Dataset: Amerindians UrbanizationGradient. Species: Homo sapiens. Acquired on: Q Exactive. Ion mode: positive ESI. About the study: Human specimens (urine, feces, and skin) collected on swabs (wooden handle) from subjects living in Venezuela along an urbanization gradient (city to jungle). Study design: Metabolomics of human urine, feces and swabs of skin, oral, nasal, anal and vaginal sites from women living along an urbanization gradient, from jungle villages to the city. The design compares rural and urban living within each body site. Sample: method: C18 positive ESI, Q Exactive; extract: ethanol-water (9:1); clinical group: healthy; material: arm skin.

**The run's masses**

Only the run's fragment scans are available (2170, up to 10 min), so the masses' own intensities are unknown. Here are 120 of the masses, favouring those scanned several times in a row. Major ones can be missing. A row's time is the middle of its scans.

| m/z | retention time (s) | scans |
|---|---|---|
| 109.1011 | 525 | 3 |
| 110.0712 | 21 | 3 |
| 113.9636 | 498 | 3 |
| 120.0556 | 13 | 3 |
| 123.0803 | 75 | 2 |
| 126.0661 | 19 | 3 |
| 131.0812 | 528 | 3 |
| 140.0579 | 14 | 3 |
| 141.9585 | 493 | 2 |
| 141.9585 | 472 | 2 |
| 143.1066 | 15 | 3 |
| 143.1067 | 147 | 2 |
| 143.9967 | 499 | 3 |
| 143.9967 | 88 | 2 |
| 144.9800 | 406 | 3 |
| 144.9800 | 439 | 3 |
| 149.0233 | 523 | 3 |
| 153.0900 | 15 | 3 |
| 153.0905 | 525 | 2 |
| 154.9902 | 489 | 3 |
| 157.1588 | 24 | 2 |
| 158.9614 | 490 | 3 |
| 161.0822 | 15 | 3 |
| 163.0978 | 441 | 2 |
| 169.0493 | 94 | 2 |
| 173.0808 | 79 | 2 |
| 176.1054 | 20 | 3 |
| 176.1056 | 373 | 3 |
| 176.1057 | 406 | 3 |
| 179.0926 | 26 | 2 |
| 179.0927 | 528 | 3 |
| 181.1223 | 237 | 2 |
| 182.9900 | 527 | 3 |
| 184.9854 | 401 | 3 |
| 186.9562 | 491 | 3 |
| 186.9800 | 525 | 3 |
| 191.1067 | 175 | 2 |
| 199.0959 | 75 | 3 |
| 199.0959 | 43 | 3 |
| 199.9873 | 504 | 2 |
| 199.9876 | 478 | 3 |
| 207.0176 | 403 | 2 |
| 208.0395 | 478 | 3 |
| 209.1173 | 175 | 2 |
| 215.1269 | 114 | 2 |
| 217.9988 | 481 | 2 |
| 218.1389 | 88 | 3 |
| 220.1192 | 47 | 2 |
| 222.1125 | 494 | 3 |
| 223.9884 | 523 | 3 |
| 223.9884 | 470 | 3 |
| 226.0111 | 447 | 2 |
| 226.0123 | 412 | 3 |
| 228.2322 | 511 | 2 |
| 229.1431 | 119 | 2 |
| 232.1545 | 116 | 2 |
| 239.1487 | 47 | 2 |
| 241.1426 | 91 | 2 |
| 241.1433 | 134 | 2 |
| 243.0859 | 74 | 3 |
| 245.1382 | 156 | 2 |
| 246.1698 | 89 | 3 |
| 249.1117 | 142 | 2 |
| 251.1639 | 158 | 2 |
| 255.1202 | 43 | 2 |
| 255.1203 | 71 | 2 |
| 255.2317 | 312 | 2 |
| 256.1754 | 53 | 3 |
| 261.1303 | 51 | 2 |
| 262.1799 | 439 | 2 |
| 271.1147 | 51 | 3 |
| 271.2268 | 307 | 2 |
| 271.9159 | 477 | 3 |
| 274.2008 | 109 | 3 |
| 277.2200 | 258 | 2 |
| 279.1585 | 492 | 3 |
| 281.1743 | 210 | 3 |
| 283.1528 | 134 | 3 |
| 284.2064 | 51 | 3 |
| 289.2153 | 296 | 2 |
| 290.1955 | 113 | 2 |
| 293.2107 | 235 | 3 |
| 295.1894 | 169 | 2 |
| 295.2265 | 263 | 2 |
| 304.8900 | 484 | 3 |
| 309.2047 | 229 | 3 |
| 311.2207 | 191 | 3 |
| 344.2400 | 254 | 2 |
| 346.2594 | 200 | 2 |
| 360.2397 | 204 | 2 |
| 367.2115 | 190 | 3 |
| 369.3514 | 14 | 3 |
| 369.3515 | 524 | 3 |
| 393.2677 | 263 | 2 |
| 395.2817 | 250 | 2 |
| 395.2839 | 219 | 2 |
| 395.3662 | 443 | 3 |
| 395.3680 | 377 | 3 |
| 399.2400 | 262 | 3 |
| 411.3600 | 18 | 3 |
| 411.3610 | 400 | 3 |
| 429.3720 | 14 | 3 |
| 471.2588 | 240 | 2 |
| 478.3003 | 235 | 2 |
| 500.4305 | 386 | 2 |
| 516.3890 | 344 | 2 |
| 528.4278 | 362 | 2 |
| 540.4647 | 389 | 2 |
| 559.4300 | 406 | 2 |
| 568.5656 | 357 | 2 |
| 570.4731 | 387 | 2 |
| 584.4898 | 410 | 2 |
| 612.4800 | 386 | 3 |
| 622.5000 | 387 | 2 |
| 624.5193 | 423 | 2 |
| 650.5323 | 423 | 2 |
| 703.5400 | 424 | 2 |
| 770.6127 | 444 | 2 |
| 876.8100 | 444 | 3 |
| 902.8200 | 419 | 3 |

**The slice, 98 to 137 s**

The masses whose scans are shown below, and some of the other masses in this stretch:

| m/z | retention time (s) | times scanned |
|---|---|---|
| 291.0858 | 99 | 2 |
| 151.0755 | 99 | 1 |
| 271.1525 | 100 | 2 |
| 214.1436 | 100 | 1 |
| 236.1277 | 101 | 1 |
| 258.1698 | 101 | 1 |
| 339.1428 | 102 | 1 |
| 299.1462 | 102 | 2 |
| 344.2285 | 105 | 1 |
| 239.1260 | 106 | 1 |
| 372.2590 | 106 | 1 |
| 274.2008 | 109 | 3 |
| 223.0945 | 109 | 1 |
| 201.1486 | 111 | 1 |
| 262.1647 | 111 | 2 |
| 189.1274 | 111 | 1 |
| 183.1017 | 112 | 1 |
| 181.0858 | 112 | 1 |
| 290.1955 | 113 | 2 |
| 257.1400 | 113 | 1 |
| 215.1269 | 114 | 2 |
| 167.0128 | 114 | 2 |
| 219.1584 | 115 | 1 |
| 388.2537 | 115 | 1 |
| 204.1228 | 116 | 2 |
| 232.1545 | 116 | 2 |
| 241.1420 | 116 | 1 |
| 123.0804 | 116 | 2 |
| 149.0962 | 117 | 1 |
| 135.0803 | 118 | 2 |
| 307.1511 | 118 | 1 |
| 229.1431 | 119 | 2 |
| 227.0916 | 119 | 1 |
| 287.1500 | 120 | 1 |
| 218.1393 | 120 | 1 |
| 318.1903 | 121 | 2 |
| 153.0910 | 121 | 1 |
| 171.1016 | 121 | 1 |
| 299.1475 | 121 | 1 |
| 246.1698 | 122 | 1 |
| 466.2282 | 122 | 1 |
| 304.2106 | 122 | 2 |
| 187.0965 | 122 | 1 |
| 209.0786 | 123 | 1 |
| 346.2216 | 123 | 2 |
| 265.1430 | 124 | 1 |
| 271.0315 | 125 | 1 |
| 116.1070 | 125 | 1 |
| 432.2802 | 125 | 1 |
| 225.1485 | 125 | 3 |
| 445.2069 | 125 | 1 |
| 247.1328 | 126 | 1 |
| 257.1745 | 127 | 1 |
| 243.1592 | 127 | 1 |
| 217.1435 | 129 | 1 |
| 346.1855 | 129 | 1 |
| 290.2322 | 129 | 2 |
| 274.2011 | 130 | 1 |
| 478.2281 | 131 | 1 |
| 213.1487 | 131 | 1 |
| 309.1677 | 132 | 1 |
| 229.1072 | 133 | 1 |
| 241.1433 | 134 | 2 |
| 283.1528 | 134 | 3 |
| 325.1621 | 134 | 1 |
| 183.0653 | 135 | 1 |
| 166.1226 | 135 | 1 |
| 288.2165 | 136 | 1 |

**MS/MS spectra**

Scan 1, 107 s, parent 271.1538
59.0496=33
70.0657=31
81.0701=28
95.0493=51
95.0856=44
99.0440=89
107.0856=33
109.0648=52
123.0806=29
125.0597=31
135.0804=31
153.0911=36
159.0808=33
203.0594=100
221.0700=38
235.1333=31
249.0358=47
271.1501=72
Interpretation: Losses from the precursor: 2 H2O to 235.1333. By mass alone: 107.0856 C8H11+, 95.0856 C7H11+, 81.0701 C6H9+, 70.0657 C4H8N+, 59.0496 C3H7O+. Possible markers: 70.0657 (proline immonium).

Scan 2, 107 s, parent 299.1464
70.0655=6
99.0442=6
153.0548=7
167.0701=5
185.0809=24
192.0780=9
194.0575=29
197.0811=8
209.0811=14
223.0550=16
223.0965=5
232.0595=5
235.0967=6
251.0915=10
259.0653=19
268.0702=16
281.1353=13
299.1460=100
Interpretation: Losses from the precursor: H2O to 281.1353. By mass alone: 99.0442 C5H7O2+, 70.0655 C4H8N+. Possible markers: 70.0655 (proline immonium).

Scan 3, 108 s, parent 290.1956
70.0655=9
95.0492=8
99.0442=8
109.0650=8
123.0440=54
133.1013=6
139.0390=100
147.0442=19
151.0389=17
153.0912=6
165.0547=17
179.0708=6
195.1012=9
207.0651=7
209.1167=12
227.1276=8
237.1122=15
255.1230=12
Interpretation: Best ion formula, uncertain: C14H28NO5+. This scan alone may not settle the call.
Annotated peaks: 70.0655 C4H8N+; 95.0492 C6H7O+; 99.0442 C5H7O2+; 109.0650 C7H9O+; 123.0440 C7H7O2+; 139.0390 C7H7O3+; 147.0442 C9H7O2+; 151.0389 C8H7O3+; 153.0912 C9H13O2+; 195.1012 C11H15O3+; 209.1167 C12H17O3+; 227.1276 C12H19O4+

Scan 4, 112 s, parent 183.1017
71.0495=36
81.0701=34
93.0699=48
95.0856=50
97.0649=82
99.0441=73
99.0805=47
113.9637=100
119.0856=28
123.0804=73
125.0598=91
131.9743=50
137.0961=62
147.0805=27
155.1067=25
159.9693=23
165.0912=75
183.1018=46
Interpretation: Ion formula C10H15O3+; adduct and structure open.
Annotated peaks: 71.0495 C4H7O+; 81.0701 C6H9+; 93.0699 C7H9+ loss of C3H6O3; 95.0856 C7H11+ loss of C3H4O3; 97.0649 C6H9O+ loss of C4H6O2; 99.0441 C5H7O2+ loss of C5H8O; 99.0805 C6H11O+ loss of C4H4O2; 119.0856 C9H11+ loss of CH2O2 + H2O; 125.0598 C7H9O2+ loss of C3H6O; 137.0961 C9H13O+ loss of CH2O2; 147.0805 C10H11O+ loss of 2 H2O; 155.1067 C9H15O2+ loss of CO; 165.0912 C10H13O2+ loss of H2O; 183.1018 C10H15O3+ precursor

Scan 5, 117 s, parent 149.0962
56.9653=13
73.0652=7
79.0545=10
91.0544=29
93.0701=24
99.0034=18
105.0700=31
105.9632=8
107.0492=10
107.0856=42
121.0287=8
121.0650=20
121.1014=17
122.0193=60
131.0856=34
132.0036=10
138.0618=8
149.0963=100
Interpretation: Ion formula C10H13O+; adduct and structure open.
Annotated peaks: 73.0652 C4H9O+ loss of C6H4; 79.0545 C6H7+ loss of C4H6O; 91.0544 C7H7+ loss of C3H6O; 93.0701 C7H9+ loss of C3H4O; 105.0700 C8H9+ loss of C2H4O; 107.0492 C7H7O+ loss of C3H6; 107.0856 C8H11+ loss of C2H2O; 121.0650 C8H9O+ loss of C2H4; 131.0856 C10H11+ loss of H2O; 149.0963 C10H13O+ precursor

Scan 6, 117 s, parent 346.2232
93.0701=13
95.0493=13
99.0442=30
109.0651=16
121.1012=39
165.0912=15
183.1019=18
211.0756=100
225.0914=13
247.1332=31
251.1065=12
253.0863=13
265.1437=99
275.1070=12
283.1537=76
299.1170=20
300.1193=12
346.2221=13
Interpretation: Best ion formula, uncertain: C17H32NO6+. This scan alone may not settle the call.
Annotated peaks: 93.0701 C7H9+; 95.0493 C6H7O+; 99.0442 C5H7O2+; 109.0651 C7H9O+; 165.0912 C10H13O2+; 183.1019 C10H15O3+; 247.1332 C15H19O3+; 265.1437 C15H21O4+; 283.1537 C15H23O5+; 346.2221 C17H32NO6+ precursor

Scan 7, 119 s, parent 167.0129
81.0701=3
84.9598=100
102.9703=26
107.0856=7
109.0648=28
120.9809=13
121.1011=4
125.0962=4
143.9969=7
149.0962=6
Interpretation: Reads as calcium adduct ion (CaC5H7N2O2+).

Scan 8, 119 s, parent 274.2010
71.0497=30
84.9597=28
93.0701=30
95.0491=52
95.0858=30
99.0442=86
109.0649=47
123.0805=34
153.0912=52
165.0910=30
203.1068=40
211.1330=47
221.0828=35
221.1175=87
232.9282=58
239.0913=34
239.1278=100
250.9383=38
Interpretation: Best ion formula, uncertain: C14H28NO4+. This scan alone may not settle the call.
Annotated peaks: 71.0497 C4H7O+; 93.0701 C7H9+; 95.0491 C6H7O+; 95.0858 C7H11+; 99.0442 C5H7O2+; 109.0649 C7H9O+; 211.1330 C12H19O3+

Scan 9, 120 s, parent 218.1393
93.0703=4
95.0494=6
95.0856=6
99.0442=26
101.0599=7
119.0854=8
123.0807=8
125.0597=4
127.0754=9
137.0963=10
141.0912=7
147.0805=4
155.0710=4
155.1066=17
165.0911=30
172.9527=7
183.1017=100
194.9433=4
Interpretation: C10H20NO4+; most likely C10H16O4 as [M+NH4]+. No structure assigned.
Annotated peaks: 93.0703 C7H9+; 95.0494 C6H7O+; 95.0856 C7H11+; 99.0442 C5H7O2+; 101.0599 C5H9O2+; 119.0854 C9H11+; 127.0754 C7H11O2+ loss of C3H9NO2; 137.0963 C9H13O+; 141.0912 C8H13O2+ loss of C2H7NO2; 155.0710 C8H11O3+; 155.1066 C9H15O2+ loss of CH5NO2; 165.0911 C10H13O2+ loss of 2 H2O + NH3; 183.1017 C10H15O3+ loss of H2O + NH3
Chance of each structure for C10H16O4 [M+NH4]+: 6,9-dioxo-decanoic acid, CC(=O)CCC(=O)CCCCC(=O)O, p=0.17; none of these, p=0.83

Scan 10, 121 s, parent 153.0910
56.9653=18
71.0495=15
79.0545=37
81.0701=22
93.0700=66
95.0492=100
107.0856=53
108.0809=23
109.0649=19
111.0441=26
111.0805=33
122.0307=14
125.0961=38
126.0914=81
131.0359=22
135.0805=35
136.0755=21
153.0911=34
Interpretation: Ion formula C9H13O2+; adduct and structure open.
Annotated peaks: 71.0495 C4H7O+ loss of C5H6O; 79.0545 C6H7+ loss of C3H6O2; 81.0701 C6H9+ loss of C3H4O2; 93.0700 C7H9+ loss of C2H4O2; 95.0492 C6H7O+ loss of C3H6O; 107.0856 C8H11+ loss of CH2O2; 109.0649 C7H9O+ loss of C2H4O; 111.0441 C6H7O2+ loss of C3H6; 111.0805 C7H11O+ loss of C2H2O; 153.0911 C9H13O2+ precursor

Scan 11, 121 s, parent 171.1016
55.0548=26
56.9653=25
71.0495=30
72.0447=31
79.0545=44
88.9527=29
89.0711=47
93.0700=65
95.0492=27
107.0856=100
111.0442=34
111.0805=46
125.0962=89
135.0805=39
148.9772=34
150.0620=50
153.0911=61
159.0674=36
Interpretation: C9H15O3+; most likely C9H14O3 as [M+H]+. No structure assigned.
Annotated peaks: 55.0548 C4H7+; 71.0495 C4H7O+; 79.0545 C6H7+ loss of C3H8O3; 93.0700 C7H9+ loss of C2H6O3; 95.0492 C6H7O+ loss of C3H8O2; 107.0856 C8H11+ loss of CH2O2 + H2O; 111.0442 C6H7O2+ loss of C3H8O; 111.0805 C7H11O+ loss of C2H4O2; 153.0911 C9H13O2+ loss of H2O

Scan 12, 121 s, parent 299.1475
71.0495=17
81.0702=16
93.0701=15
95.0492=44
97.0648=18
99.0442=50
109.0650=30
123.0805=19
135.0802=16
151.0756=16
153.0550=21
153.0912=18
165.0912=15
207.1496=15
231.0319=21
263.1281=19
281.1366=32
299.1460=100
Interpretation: Losses from the precursor: H2O to 281.1366. By mass alone: 153.0550 C8H9O3+, 109.0650 C7H9O+, 99.0442 C5H7O2+, 93.0701 C7H9+, 81.0702 C6H9+, 71.0495 C4H7O+. Tentative formulas, best first: C14H20N4NaO2+ 0.12.

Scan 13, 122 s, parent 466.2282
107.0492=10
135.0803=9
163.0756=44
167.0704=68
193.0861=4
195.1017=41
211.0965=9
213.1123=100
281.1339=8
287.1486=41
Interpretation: C20H36NO11+; most likely C20H32O11 as [M+NH4]+. No structure assigned.
Annotated peaks: 107.0492 C7H7O+; 163.0756 C10H11O2+; 167.0704 C9H11O3+; 193.0861 C11H13O3+; 195.1017 C11H15O3+; 211.0965 C11H15O4+; 213.1123 C11H17O4+; 287.1486 C14H23O6+
Chance of each structure for C20H32O11 [M+NH4]+: COc1cc(CCCO)cc(OC)c1OC(CO)COC1OC(CO)C(O)C(O)C1O (in silico), p=0.14; COc1cc(OC(CO)COC2OC(CO)C(O)C(O)C2O)c(OC)cc1CCCO, p=0.06; none of these, p=0.80

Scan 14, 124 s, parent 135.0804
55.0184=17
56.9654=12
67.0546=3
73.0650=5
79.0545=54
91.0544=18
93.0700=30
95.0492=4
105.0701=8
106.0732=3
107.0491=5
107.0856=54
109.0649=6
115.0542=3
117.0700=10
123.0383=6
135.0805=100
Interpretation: Ion formula C9H11O+; adduct and structure open.
Annotated peaks: 55.0184 C3H3O+ loss of C6H8; 67.0546 C5H7+ loss of C4H4O; 79.0545 C6H7+ loss of C3H4O; 91.0544 C7H7+ loss of C2H4O; 93.0700 C7H9+ loss of C2H2O; 95.0492 C6H7O+ loss of C3H4; 105.0701 C8H9+ loss of CH2O; 107.0491 C7H7O+ loss of C2H4; 107.0856 C8H11+ loss of CO; 109.0649 C7H9O+ loss of C2H2; 117.0700 C9H9+ loss of H2O

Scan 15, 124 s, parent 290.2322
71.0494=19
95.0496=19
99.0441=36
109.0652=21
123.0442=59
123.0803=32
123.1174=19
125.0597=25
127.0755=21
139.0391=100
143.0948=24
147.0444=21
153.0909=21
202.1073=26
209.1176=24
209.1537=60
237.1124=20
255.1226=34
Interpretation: Best ion formula, uncertain: C15H32NO4+. This scan alone may not settle the call.
Annotated peaks: 71.0494 C4H7O+; 95.0496 C6H7O+; 99.0441 C5H7O2+; 109.0652 C7H9O+; 123.0442 C7H7O2+; 123.1174 C9H15+; 125.0597 C7H9O2+; 127.0755 C7H11O2+; 153.0909 C9H13O2+; 209.1537 C13H21O2+

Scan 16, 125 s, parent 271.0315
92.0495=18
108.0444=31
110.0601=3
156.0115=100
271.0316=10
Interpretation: [M+H]+ of sulfamethizole (C9H10N4O2S2); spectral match. Cc1nnc(NS(=O)(=O)c2ccc(N)cc2)s1.
Annotated peaks: 92.0495 C6H6N+; 108.0444 C6H6NO+; 110.0601 C6H8NO+; 156.0115 C6H6NO2S+; 271.0316 C9H11N4O2S2+ precursor

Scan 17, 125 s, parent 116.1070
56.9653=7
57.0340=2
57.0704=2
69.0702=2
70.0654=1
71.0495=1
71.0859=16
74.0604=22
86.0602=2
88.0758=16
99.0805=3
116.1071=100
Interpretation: Ion formula C6H14NO+; adduct and structure open. Likely class: Fatty Acyls.
Annotated peaks: 57.0340 C3H5O+ loss of C3H9N; 57.0704 C4H9+ loss of C2H5NO; 69.0702 C5H9+ loss of CH5NO; 71.0495 C4H7O+ loss of C2H7N; 71.0859 C5H11+ loss of CH3NO; 74.0604 C3H8NO+ loss of C3H6; 86.0602 C4H8NO+ loss of C2H6; 88.0758 C4H10NO+ loss of C2H4; 99.0805 C6H11O+ loss of NH3; 116.1071 C6H14NO+ precursor

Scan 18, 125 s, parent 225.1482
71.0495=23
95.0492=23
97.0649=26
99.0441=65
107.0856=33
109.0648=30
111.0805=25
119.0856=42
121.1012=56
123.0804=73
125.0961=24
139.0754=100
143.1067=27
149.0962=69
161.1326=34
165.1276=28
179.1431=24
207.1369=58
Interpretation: Ion formula C13H21O3+; adduct and structure open.
Annotated peaks: 71.0495 C4H7O+; 95.0492 C6H7O+; 97.0649 C6H9O+; 99.0441 C5H7O2+; 107.0856 C8H11+; 109.0648 C7H9O+; 111.0805 C7H11O+; 119.0856 C9H11+; 139.0754 C8H11O2+ loss of C5H10O; 143.1067 C8H15O2+ loss of C5H6O; 149.0962 C10H13O+ loss of C3H8O2; 161.1326 C12H17+ loss of CH2O2 + H2O; 165.1276 C11H17O+ loss of C2H4O2; 179.1431 C12H19O+ loss of CH2O2

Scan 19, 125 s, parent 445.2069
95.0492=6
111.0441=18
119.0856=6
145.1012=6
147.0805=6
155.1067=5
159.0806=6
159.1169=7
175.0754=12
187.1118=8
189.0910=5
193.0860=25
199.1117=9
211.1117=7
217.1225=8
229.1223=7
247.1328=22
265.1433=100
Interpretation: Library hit: CC(C=CC1(O)C2(C)COC1(C)CC(OC1OC(CO)C(O)C(O)C1O)C2)=CC(=O)O; C21H32O10; [M+H]+. No standard was run, so an isomer is possible.
Annotated peaks: 95.0492 C6H7O+; 111.0441 C6H7O2+; 119.0856 C9H11+; 145.1012 C11H13+; 147.0805 C10H11O+; 159.0806 C11H11O+; 159.1169 C12H15+; 175.0754 C11H11O2+; 187.1118 C13H15O+; 189.0910 C12H13O2+; 193.0860 C11H13O3+; 199.1117 C14H15O+; 211.1117 C15H15O+; 217.1225 C14H17O2+; 229.1223 C15H17O2+; 247.1328 C15H19O3+; 265.1433 C15H21O4+

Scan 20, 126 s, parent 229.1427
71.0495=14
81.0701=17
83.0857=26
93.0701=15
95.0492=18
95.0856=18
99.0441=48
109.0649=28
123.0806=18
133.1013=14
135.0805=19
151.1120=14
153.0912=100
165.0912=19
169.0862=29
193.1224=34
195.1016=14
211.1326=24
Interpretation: C12H21O4+; most likely C12H20O4 as [M+H]+. No structure assigned.
Annotated peaks: 71.0495 C4H7O+; 81.0701 C6H9+; 83.0857 C6H11+; 93.0701 C7H9+; 95.0492 C6H7O+; 95.0856 C7H11+; 99.0441 C5H7O2+; 109.0649 C7H9O+; 151.1120 C10H15O+ loss of C2H6O3; 153.0912 C9H13O2+ loss of C3H8O2; 165.0912 C10H13O2+; 169.0862 C9H13O3+ loss of C3H8O; 193.1224 C12H17O2+ loss of 2 H2O; 195.1016 C11H15O3+; 211.1326 C12H19O3+ loss of H2O

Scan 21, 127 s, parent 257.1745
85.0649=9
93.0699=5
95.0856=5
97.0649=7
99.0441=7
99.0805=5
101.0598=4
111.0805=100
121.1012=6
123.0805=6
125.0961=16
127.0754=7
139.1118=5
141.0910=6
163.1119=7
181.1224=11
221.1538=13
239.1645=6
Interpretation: Ion formula C14H25O4+; adduct and structure open.
Annotated peaks: 85.0649 C5H9O+; 93.0699 C7H9+; 95.0856 C7H11+; 97.0649 C6H9O+; 99.0441 C5H7O2+; 99.0805 C6H11O+; 101.0598 C5H9O2+; 111.0805 C7H11O+; 127.0754 C7H11O2+; 139.1118 C9H15O+; 141.0910 C8H13O2+; 163.1119 C11H15O+; 181.1224 C11H17O2+ loss of C3H8O2; 221.1538 C14H21O2+ loss of 2 H2O; 239.1645 C14H23O3+ loss of H2O

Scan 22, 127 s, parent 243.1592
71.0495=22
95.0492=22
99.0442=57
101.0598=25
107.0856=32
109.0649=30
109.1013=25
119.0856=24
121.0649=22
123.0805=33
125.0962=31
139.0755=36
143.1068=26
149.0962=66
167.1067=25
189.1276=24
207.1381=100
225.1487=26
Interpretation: C13H23O4+; most likely C13H22O4 as [M+H]+. No structure assigned.
Annotated peaks: 71.0495 C4H7O+; 95.0492 C6H7O+; 99.0442 C5H7O2+; 101.0598 C5H9O2+; 107.0856 C8H11+; 109.0649 C7H9O+; 109.1013 C8H13+; 119.0856 C9H11+; 121.0649 C8H9O+; 139.0755 C8H11O2+; 143.1068 C8H15O2+; 149.0962 C10H13O+; 167.1067 C10H15O2+ loss of C3H8O2; 189.1276 C13H17O+ loss of 3 H2O; 207.1381 C13H19O2+ loss of 2 H2O; 225.1487 C13H21O3+ loss of H2O

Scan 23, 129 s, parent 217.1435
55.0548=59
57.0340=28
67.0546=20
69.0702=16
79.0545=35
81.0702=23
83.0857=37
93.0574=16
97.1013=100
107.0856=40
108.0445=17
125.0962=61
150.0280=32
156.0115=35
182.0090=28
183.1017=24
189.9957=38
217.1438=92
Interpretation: Ion formula C11H21O4+; adduct and structure open.
Annotated peaks: 55.0548 C4H7+; 57.0340 C3H5O+; 67.0546 C5H7+; 69.0702 C5H9+; 79.0545 C6H7+; 81.0702 C6H9+; 83.0857 C6H11+; 97.1013 C7H13+; 107.0856 C8H11+; 183.1017 C10H15O3+; 217.1438 C11H21O4+ precursor

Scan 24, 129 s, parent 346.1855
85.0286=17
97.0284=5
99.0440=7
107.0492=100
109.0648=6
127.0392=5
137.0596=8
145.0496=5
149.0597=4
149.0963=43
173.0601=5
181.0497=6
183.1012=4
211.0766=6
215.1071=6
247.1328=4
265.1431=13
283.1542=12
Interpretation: C16H28NO7+; most likely C16H24O7 as [M+NH4]+. No structure assigned.
Annotated peaks: 85.0286 C4H5O2+; 97.0284 C5H5O2+; 99.0440 C5H7O2+; 107.0492 C7H7O+; 109.0648 C7H9O+; 127.0392 C6H7O3+; 137.0596 C8H9O2+; 145.0496 C6H9O4+; 149.0597 C9H9O2+; 149.0963 C10H13O+; 173.0601 C11H9O2+; 181.0497 C9H9O4+; 183.1012 C10H15O3+; 215.1071 C14H15O2+; 247.1328 C15H19O3+; 265.1431 C15H21O4+; 283.1542 C15H23O5+ loss of CH5NO2
Chance of each structure for C16H24O7 [M+NH4]+: Rhododendrin, CC(CCc1ccc(O)cc1)OC1OC(CO)C(O)C(O)C1O, p=0.42; CC(O)CCc1ccc(OC2OC(CO)C(O)C(O)C2O)cc1, p=0.19; CC(CCc1ccc(O)cc1)OC1C(O)C(O)OC(CO)C1O, p=0.03; none of these, p=0.36

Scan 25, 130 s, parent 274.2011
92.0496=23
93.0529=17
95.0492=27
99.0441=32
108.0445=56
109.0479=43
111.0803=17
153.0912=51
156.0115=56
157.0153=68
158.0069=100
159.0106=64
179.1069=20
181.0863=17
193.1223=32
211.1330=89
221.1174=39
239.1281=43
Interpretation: Best ion formula, uncertain: C14H28NO4+. This scan alone may not settle the call. Much of the strong signal is not assigned to this ion.

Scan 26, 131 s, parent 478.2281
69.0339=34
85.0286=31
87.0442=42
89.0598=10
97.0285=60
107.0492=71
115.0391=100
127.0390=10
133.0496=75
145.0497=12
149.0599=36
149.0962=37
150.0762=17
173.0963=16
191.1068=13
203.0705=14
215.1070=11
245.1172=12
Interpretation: C21H32O11, [M+NH4]+, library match (level 2). SMILES C(OC1OCC(O)(CO)C1O)C1OC(OC(C)CCc2ccc(O)cc2)C(O)C(O)C1O Regioisomers cannot be ruled out by MS2.
Annotated peaks: 69.0339 C4H5O+; 85.0286 C4H5O2+; 87.0442 C4H7O2+; 97.0285 C5H5O2+; 107.0492 C7H7O+; 115.0391 C5H7O3+; 127.0390 C6H7O3+; 133.0496 C5H9O4+; 145.0497 C6H9O4+; 149.0599 C9H9O2+; 149.0962 C10H13O+; 150.0762 C5H12NO4+; 173.0963 C12H13O+; 191.1068 C12H15O2+; 203.0705 C12H11O3+; 215.1070 C14H15O2+; 245.1172 C15H17O3+

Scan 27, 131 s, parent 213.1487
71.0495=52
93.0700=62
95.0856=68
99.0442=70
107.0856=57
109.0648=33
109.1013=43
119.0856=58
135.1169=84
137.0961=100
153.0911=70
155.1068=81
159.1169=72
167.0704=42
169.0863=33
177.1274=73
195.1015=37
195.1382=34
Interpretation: Ion formula C12H21O3+; adduct and structure open.
Annotated peaks: 71.0495 C4H7O+; 93.0700 C7H9+; 95.0856 C7H11+; 99.0442 C5H7O2+; 107.0856 C8H11+; 109.0648 C7H9O+; 109.1013 C8H13+; 119.0856 C9H11+; 135.1169 C10H15+ loss of C2H6O3; 137.0961 C9H13O+ loss of C3H8O2; 153.0911 C9H13O2+ loss of C3H8O; 155.1068 C9H15O2+ loss of C3H6O; 159.1169 C12H15+ loss of 3 H2O; 169.0863 C9H13O3+ loss of C3H8; 177.1274 C12H17O+ loss of 2 H2O; 195.1382 C12H19O2+ loss of H2O

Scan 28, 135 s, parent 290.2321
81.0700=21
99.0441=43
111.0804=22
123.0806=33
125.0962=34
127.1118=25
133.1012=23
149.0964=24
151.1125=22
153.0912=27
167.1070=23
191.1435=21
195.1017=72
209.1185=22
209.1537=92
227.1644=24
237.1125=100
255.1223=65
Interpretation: Best ion formula, uncertain: C15H32NO4+.
Annotated peaks: 81.0700 C6H9+; 99.0441 C5H7O2+; 111.0804 C7H11O+; 127.1118 C8H15O+; 149.0964 C10H13O+; 151.1125 C10H15O+; 153.0912 C9H13O2+; 191.1435 C13H19O+; 209.1537 C13H21O2+; 227.1644 C13H23O3+

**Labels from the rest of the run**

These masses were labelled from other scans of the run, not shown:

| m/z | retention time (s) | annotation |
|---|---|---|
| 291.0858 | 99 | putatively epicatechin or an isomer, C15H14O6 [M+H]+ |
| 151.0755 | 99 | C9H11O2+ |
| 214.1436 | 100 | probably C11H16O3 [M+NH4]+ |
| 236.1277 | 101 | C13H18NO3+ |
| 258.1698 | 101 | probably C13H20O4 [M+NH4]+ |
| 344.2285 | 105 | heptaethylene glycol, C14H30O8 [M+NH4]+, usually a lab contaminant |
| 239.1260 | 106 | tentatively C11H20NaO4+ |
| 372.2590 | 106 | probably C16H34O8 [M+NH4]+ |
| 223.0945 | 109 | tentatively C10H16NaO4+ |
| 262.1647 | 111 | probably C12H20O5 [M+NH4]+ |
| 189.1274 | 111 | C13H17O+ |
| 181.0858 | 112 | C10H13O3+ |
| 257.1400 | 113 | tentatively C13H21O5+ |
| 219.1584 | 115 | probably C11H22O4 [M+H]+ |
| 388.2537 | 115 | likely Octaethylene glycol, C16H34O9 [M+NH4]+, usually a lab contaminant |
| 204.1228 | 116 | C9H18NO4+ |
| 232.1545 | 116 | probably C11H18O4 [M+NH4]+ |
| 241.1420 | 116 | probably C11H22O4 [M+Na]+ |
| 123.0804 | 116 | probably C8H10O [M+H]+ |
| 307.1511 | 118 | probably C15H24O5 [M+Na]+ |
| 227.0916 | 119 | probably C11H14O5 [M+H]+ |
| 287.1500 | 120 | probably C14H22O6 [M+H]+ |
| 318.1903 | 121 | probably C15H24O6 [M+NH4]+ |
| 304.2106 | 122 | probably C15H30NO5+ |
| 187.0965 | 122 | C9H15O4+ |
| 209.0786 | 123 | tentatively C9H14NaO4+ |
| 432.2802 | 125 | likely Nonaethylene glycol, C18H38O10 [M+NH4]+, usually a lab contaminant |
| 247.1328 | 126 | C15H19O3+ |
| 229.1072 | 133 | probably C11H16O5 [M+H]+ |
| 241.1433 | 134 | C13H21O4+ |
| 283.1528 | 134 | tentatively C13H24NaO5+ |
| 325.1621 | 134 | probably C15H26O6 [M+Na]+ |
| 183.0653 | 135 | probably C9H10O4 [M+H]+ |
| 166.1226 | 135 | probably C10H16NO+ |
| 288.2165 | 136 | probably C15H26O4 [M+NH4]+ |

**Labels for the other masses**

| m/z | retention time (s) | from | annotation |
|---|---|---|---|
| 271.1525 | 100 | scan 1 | no label |
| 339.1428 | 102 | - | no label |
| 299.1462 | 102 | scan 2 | no label |
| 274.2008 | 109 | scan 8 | tentatively C14H28NO4+ |
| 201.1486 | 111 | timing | probably [M+H-H2O]+ of the molecule that gives 219.1584 (C11H22O4) |
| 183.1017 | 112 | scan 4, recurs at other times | C10H15O3+ (perhaps background, or a peak's tail) |
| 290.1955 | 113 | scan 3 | tentatively C14H28NO5+ |
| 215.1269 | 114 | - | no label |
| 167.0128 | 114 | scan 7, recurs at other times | probably a calcium adduct ion (perhaps background, or a peak's tail) |
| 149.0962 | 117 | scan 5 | C10H13O+ |
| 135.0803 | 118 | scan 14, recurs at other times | C9H11O+ (perhaps background, or a peak's tail) |
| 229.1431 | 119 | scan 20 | probably C12H20O4 [M+H]+ |
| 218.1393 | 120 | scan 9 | probably C10H16O4 [M+NH4]+ |
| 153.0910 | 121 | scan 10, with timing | probably [M+H-H2O]+ of the molecule that gives 171.1016 (C9H14O3) |
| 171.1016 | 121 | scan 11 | probably C9H14O3 [M+H]+ |
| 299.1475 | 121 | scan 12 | no label |
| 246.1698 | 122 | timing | probably [M+NH4]+ of the molecule that gives 229.1431 (C12H20O4) |
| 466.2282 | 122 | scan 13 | probably C20H32O11 [M+NH4]+ |
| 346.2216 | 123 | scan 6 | tentatively C17H32NO6+ |
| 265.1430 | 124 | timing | probably [M+H-2H2O]+ of the molecule that gives 318.1903 (C15H24O6) |
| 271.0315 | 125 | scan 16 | putatively sulfamethizole, C9H10N4O2S2 [M+H]+, often an added standard |
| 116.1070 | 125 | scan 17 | C6H14NO+ |
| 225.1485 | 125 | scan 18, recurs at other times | C13H21O3+ (perhaps background, or a peak's tail) |
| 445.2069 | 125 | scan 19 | putatively CC(C=CC1(O)C2(C)COC1(C)CC(OC1OC(CO)C(O)C(O)C1O)C2)=CC(=O)O or an isomer, C21H32O10 [M+H]+ |
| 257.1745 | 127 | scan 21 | C14H25O4+ |
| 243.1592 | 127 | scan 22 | probably C13H22O4 [M+H]+ |
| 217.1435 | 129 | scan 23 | C11H21O4+ |
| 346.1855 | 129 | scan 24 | probably C16H24O7 [M+NH4]+ |
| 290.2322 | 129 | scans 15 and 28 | tentatively C15H32NO4+ |
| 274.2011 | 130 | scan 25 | tentatively C14H28NO4+ (the spectrum may be mixed) |
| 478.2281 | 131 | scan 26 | putatively CC(CCc1ccc(O)cc1)OC1OC(COC2OCC(O)(CO)C2O)C(O)C(O)C1O or an isomer, C21H32O11 [M+NH4]+ |
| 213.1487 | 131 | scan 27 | C12H21O3+ |
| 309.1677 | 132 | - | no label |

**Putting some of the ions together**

- At 115 s, 2 masses probably come from one molecule, C11H22O4: 219.1584 [M+H]+ and 201.1486 [M+H-H2O]+.
- At 119 s, 2 masses probably come from one molecule, C12H20O4: 229.1431 [M+H]+ and 246.1698 [M+NH4]+.
- At 121 s, 2 masses probably come from one molecule, C15H24O6: 318.1903 [M+NH4]+ and 265.1430 [M+H-2H2O]+.
- At 121 s, 2 masses probably come from one molecule, C9H14O3: 171.1016 [M+H]+ and 153.0910 [M+H-H2O]+.